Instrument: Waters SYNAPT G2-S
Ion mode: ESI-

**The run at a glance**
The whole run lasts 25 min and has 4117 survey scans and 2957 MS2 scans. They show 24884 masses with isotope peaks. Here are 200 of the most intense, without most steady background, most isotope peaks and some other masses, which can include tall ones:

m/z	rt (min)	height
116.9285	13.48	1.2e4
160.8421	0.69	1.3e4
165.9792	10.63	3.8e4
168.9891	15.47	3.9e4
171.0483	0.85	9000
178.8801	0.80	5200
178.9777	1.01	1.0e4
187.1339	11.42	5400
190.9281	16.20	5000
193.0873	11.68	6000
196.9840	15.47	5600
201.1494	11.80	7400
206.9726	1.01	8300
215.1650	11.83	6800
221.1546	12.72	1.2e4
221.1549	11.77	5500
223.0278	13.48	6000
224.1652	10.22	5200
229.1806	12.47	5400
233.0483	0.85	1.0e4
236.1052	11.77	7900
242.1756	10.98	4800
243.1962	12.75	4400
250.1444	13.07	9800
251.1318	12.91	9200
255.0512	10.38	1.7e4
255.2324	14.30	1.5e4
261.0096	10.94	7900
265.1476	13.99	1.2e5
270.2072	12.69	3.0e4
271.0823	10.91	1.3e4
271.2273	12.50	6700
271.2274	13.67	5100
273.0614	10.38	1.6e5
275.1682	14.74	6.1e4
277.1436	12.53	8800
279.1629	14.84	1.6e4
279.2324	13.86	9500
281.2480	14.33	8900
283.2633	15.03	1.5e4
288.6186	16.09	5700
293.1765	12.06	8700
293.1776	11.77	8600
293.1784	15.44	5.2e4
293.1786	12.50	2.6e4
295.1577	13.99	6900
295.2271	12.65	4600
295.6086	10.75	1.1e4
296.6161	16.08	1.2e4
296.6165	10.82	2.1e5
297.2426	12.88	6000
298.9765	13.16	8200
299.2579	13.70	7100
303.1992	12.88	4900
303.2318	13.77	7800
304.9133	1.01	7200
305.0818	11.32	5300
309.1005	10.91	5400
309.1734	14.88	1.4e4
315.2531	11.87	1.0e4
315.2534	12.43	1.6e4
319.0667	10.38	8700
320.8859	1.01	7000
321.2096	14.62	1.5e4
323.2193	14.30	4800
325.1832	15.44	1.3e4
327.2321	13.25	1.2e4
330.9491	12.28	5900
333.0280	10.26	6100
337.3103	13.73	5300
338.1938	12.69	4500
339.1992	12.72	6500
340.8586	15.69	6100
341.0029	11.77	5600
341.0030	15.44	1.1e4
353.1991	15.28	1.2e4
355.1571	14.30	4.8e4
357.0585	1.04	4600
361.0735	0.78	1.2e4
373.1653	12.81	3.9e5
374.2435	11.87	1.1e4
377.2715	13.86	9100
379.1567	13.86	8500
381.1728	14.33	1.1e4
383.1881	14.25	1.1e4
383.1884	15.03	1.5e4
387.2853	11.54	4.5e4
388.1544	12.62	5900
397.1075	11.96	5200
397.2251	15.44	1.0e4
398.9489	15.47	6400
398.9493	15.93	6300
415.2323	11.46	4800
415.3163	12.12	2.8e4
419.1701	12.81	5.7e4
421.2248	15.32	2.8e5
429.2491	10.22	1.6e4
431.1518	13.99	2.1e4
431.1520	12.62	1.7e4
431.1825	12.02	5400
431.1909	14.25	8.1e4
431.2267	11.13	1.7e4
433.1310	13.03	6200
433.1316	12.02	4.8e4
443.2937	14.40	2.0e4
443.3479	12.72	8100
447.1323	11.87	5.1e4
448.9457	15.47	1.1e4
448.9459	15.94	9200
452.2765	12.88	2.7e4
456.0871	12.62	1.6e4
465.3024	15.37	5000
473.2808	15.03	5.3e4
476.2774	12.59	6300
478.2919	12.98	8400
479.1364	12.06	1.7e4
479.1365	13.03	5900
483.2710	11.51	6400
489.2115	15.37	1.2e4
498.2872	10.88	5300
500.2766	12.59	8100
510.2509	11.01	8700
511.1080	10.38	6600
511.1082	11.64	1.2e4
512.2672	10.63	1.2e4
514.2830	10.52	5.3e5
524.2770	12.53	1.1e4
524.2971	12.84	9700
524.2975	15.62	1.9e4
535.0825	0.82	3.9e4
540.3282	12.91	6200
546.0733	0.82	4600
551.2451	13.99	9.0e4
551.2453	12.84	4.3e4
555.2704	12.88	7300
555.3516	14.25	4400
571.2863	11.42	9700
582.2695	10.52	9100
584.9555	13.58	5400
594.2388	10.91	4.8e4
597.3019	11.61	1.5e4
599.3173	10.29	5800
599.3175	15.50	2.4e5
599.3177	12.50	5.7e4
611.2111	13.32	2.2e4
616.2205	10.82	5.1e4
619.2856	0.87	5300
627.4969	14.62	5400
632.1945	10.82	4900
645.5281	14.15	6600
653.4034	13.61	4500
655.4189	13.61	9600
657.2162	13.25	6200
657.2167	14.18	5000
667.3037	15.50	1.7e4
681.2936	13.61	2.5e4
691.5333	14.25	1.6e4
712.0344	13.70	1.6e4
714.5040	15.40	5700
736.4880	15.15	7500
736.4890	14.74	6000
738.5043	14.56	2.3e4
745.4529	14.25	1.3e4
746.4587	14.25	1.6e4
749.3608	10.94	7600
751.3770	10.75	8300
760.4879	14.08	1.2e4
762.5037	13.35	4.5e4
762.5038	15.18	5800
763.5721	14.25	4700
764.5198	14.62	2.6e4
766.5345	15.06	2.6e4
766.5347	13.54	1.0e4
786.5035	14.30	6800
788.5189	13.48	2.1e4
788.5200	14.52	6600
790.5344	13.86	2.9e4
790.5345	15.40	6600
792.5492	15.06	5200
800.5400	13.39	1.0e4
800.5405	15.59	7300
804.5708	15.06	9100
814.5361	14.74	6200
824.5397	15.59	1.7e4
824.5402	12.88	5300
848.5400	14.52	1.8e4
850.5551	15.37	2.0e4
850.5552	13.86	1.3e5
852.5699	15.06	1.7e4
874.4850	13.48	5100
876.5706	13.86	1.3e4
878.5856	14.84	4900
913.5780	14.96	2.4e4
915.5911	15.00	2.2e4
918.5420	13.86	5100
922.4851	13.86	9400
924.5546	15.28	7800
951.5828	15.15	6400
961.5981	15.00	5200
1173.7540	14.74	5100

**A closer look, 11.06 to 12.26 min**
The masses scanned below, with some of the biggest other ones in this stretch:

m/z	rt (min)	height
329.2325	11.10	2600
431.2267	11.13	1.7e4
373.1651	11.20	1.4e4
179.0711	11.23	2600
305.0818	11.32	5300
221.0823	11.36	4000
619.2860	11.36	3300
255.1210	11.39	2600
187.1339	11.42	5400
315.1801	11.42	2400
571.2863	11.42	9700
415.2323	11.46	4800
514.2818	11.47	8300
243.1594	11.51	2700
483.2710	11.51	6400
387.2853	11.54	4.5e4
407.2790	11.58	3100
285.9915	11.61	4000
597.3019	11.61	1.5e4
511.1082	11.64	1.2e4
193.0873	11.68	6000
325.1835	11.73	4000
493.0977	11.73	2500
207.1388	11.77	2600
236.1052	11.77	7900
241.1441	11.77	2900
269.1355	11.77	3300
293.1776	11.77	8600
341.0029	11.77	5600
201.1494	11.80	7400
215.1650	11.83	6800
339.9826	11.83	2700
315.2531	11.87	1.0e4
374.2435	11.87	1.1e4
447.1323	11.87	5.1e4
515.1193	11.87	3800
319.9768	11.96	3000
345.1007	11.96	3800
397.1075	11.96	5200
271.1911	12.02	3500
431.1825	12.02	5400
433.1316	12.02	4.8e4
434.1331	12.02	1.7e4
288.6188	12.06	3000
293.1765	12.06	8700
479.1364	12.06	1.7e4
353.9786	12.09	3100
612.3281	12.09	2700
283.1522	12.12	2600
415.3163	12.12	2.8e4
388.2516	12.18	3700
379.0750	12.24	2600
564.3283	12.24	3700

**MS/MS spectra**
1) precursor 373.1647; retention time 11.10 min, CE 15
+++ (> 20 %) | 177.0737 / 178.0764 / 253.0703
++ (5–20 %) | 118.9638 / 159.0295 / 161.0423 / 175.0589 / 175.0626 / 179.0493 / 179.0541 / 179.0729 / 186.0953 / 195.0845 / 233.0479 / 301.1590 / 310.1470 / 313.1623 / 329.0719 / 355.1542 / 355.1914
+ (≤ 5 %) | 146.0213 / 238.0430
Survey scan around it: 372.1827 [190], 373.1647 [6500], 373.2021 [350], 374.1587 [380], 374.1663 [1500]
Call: No confident match or formula.

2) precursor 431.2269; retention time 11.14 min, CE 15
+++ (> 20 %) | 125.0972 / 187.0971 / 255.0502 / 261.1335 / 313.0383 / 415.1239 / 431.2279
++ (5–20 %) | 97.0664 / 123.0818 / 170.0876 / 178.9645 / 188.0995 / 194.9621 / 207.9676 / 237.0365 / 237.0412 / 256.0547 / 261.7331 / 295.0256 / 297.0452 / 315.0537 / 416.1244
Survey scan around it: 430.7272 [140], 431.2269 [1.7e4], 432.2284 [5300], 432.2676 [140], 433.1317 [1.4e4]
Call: Ion formula probably C21H35O9-.
Peak assignments: 97.0664: C6H9O-; 123.0818: C8H11O-; 125.0972: C8H13O-; 187.0971: C9H15O4-; 237.0412: C11H9O6-; 261.1335: C12H21O6-; 431.2279: precursor

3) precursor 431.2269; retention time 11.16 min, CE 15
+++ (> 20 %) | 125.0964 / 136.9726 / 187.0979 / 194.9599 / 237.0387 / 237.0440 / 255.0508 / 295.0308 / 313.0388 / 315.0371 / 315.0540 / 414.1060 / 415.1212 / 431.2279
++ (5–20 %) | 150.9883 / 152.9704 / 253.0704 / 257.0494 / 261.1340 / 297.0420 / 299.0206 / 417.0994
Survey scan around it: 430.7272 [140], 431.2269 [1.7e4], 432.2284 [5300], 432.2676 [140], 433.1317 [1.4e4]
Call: Ion formula probably C21H35O9-. This scan alone may not settle the call. Some main peaks are unassigned, so the spectrum may be mixed.

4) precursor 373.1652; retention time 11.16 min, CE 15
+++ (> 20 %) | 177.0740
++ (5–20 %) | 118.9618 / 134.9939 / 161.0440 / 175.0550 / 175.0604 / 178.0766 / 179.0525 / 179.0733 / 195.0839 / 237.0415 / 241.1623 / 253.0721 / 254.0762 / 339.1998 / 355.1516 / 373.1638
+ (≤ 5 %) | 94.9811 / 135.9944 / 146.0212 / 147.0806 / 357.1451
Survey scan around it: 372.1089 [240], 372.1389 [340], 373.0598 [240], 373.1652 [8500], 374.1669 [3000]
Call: No annotation.

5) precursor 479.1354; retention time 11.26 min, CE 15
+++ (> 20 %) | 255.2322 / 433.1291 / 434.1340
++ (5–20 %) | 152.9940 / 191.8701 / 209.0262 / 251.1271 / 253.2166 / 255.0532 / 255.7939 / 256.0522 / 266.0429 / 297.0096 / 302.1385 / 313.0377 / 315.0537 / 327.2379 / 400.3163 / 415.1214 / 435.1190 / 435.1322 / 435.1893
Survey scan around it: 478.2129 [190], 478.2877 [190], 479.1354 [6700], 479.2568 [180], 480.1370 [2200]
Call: Losses from the precursor: CH2O2 + H2O to 415.1214.

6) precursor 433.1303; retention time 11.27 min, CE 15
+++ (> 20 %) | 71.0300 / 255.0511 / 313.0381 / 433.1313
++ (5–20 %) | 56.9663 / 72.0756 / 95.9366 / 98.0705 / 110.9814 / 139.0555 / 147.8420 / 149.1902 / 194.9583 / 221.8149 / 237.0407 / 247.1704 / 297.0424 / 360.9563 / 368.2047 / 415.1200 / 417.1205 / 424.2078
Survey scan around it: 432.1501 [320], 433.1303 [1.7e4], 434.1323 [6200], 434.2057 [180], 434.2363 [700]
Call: Losses from the precursor: H2O to 415.1200.

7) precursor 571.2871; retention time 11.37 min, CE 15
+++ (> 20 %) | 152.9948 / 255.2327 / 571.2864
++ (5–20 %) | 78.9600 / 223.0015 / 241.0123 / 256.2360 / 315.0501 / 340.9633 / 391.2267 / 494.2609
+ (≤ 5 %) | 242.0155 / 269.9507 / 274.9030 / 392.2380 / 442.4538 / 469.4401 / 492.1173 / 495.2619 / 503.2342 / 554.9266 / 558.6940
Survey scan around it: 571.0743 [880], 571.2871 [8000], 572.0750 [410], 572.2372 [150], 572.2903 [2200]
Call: Level 3: LPI 16:0 | C25H49O12P | [M-H]-.
Peak assignments: 152.9948: C3H6O5P-; 223.0015: C6H8O7P-; 241.0123: C6H10O8P-; 255.2327: C16H31O2-; 391.2267: C19H36O6P-; 571.2864: precursor

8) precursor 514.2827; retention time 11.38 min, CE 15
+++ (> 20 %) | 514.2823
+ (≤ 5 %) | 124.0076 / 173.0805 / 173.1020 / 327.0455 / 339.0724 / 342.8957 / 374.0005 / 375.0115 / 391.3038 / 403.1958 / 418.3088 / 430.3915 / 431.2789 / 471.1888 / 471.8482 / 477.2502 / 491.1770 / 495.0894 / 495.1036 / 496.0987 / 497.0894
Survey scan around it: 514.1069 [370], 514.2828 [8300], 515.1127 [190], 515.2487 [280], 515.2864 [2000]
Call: Ion formula probably C26H44NO7S-.

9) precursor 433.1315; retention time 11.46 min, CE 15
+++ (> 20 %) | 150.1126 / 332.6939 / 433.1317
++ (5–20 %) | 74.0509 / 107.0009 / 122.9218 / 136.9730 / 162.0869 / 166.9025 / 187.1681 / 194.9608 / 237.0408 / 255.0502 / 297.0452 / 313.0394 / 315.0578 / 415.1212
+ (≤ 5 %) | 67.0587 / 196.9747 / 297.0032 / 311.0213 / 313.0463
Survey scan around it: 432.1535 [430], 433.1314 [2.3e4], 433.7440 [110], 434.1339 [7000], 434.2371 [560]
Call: Losses from the precursor: H2O to 415.1212.

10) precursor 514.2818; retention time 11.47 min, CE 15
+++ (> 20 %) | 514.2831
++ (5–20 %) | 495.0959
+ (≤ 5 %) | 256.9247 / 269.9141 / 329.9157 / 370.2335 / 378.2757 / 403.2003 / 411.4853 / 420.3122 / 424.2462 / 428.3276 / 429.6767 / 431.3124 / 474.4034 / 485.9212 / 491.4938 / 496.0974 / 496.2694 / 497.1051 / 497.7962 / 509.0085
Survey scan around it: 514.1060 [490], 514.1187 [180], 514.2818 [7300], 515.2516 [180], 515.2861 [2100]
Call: Ion formula probably C26H44NO7S-.

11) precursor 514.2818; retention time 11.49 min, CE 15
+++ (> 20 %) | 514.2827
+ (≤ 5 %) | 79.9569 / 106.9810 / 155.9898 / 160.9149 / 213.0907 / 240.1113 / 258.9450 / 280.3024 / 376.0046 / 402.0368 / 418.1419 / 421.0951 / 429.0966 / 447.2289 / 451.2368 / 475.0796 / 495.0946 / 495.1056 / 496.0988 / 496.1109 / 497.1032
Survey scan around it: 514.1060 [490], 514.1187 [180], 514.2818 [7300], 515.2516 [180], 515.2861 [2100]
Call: Ion formula probably C26H44NO7S-.

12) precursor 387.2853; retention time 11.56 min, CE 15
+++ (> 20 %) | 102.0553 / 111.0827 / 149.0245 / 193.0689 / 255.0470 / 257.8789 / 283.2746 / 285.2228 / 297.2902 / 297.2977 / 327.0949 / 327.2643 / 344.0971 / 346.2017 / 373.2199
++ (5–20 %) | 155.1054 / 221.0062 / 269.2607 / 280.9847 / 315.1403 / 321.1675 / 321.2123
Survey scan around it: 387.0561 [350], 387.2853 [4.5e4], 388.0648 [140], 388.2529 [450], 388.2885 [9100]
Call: Losses from the precursor: C2H4O2 to 327.2643.

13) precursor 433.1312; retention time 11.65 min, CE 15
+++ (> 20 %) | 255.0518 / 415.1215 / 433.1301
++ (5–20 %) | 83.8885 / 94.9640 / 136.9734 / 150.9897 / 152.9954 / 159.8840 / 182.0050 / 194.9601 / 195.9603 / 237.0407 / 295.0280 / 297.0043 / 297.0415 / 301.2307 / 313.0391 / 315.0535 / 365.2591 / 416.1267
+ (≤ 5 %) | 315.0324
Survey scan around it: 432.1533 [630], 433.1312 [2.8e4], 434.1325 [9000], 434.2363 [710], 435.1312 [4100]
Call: Losses from the precursor: H2O to 415.1215.

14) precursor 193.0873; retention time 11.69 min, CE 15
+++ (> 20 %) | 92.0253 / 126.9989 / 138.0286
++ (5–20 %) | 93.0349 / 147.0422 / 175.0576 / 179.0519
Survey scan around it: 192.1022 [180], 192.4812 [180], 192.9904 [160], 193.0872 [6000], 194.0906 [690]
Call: Unknown.

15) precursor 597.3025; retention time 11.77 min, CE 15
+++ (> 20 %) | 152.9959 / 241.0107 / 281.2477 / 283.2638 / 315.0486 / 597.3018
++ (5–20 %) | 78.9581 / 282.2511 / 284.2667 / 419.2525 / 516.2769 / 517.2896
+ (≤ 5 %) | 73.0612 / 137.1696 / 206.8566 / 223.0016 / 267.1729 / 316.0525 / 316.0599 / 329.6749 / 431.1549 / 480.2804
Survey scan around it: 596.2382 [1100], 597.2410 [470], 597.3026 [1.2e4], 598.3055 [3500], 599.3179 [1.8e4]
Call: Fragments are those of a lysophosphatidylinositol. Mass fits LPI 18:1, C27H51O12P, as [M-H]-.
Peak assignments: 78.9581: O3P-; 152.9959: C3H6O5P-; 241.0107: C6H10O8P-; 281.2477: C18H33O2-; 283.2638: C18H35O2-; 315.0486: C9H16O10P-; 597.3018: precursor

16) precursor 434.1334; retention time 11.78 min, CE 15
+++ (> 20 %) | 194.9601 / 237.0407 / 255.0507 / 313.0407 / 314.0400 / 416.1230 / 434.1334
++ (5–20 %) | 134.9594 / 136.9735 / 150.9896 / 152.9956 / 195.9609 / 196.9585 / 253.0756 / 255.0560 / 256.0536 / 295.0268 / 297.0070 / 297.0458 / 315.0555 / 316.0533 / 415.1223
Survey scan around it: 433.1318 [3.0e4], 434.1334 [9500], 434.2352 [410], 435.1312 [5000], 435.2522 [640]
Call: Losses from the precursor: H2O to 416.1230.

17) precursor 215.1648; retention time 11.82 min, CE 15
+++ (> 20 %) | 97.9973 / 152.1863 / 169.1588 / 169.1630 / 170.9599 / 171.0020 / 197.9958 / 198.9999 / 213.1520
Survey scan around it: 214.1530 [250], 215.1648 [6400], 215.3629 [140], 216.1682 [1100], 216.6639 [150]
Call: Ion formula probably C12H23O3-. Some main peaks are unassigned, so the spectrum may be mixed.

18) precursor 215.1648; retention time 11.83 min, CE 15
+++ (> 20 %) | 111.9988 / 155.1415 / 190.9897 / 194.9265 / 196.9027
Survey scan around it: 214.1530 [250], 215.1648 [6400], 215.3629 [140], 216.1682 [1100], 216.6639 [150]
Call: Ion formula probably C12H23O3-. Some main peaks are unassigned, so the spectrum may be mixed.

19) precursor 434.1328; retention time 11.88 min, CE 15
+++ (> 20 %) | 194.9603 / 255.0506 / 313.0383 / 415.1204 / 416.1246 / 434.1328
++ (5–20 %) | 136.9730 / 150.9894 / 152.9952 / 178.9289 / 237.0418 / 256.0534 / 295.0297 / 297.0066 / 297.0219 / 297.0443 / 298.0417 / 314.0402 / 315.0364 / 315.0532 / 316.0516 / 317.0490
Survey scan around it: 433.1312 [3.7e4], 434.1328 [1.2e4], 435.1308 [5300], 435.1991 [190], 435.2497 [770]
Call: Losses from the precursor: H2O to 416.1246.

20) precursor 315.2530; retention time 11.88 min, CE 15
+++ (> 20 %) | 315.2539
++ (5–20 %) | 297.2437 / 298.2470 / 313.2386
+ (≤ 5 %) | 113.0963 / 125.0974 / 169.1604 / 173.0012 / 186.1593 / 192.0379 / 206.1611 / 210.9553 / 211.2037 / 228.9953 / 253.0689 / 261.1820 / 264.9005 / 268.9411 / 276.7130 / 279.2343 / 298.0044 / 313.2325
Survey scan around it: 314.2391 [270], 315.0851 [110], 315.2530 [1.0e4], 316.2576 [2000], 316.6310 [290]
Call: C18H35O4-; most likely C18H36O4 as [M-H]-. No structure assigned.

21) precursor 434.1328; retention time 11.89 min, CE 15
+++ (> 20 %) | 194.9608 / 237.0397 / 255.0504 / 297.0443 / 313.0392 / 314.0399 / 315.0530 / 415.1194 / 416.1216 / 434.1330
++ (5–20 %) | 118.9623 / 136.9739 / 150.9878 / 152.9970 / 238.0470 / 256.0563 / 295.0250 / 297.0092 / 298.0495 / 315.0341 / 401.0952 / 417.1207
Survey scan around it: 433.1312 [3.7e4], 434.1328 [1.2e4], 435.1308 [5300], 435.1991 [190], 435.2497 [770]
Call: Unassigned.

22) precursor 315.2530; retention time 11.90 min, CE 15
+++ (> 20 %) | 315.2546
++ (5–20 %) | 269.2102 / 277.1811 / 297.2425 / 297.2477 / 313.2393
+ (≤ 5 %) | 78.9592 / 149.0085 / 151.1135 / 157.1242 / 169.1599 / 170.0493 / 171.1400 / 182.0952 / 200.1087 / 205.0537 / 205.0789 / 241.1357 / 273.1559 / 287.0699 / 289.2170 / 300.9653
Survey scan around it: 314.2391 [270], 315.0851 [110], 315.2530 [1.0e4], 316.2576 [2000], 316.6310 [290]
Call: C18H35O4-; most likely C18H36O4 as [M-H]-. No structure assigned.

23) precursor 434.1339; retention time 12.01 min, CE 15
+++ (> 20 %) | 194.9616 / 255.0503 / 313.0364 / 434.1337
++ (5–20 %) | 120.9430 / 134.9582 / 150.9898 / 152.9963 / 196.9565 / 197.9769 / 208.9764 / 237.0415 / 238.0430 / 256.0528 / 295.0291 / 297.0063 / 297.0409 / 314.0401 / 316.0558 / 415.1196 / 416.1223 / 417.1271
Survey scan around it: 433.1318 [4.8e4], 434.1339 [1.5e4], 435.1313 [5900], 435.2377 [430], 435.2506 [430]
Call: Candidate ion formulas, none certain: C21H25FN3O2S2- 0.14.

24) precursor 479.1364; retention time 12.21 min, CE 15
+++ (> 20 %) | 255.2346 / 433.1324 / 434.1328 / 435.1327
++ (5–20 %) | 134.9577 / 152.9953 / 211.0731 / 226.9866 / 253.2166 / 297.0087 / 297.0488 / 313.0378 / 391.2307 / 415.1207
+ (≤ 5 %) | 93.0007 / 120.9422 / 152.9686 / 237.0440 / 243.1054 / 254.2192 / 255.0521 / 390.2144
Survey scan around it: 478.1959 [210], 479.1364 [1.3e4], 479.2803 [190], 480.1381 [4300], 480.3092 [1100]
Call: Losses from the precursor: CH2O2 to 433.1324, CH2O2 + H2O to 415.1207.

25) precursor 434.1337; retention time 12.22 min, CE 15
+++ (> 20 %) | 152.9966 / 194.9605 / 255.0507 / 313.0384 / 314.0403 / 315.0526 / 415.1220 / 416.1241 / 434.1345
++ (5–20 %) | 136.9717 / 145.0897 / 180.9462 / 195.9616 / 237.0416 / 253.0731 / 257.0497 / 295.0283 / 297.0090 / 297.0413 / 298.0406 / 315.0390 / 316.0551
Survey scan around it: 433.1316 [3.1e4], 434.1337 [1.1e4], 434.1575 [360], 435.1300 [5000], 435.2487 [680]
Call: Losses from the precursor: H2O to 416.1241.

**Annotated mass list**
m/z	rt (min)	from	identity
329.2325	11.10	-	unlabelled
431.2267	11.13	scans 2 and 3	tentatively C21H35O9-
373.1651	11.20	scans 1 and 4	unlabelled
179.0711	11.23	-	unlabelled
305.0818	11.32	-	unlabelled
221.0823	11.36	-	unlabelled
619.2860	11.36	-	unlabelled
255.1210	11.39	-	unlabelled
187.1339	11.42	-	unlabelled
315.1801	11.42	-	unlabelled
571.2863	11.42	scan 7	LPI 16:0, C25H49O12P [M-H]-
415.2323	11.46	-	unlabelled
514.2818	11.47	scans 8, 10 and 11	tentatively C26H44NO7S-
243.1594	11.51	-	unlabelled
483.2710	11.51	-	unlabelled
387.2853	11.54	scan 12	unlabelled
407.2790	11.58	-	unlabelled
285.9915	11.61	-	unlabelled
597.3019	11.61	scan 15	LPI 18:1, C27H51O12P [M-H]-
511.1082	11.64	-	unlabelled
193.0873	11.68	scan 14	unlabelled
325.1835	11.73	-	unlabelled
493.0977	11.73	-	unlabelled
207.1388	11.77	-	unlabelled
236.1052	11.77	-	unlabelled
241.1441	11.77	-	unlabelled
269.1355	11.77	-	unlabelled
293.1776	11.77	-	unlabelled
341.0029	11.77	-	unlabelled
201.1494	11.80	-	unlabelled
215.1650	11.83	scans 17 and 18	tentatively C12H23O3- (the spectrum may be mixed)
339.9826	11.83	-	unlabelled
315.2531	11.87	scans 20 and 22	probably C18H36O4 [M-H]-
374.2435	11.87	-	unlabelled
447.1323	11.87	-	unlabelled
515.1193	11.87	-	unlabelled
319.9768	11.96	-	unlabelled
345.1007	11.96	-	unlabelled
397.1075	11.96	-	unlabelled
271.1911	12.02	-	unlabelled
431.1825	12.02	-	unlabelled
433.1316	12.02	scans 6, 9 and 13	unlabelled
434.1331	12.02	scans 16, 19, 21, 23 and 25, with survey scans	probably an isotope peak of 433.1316
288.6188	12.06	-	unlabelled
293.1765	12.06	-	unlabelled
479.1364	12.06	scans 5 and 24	unlabelled
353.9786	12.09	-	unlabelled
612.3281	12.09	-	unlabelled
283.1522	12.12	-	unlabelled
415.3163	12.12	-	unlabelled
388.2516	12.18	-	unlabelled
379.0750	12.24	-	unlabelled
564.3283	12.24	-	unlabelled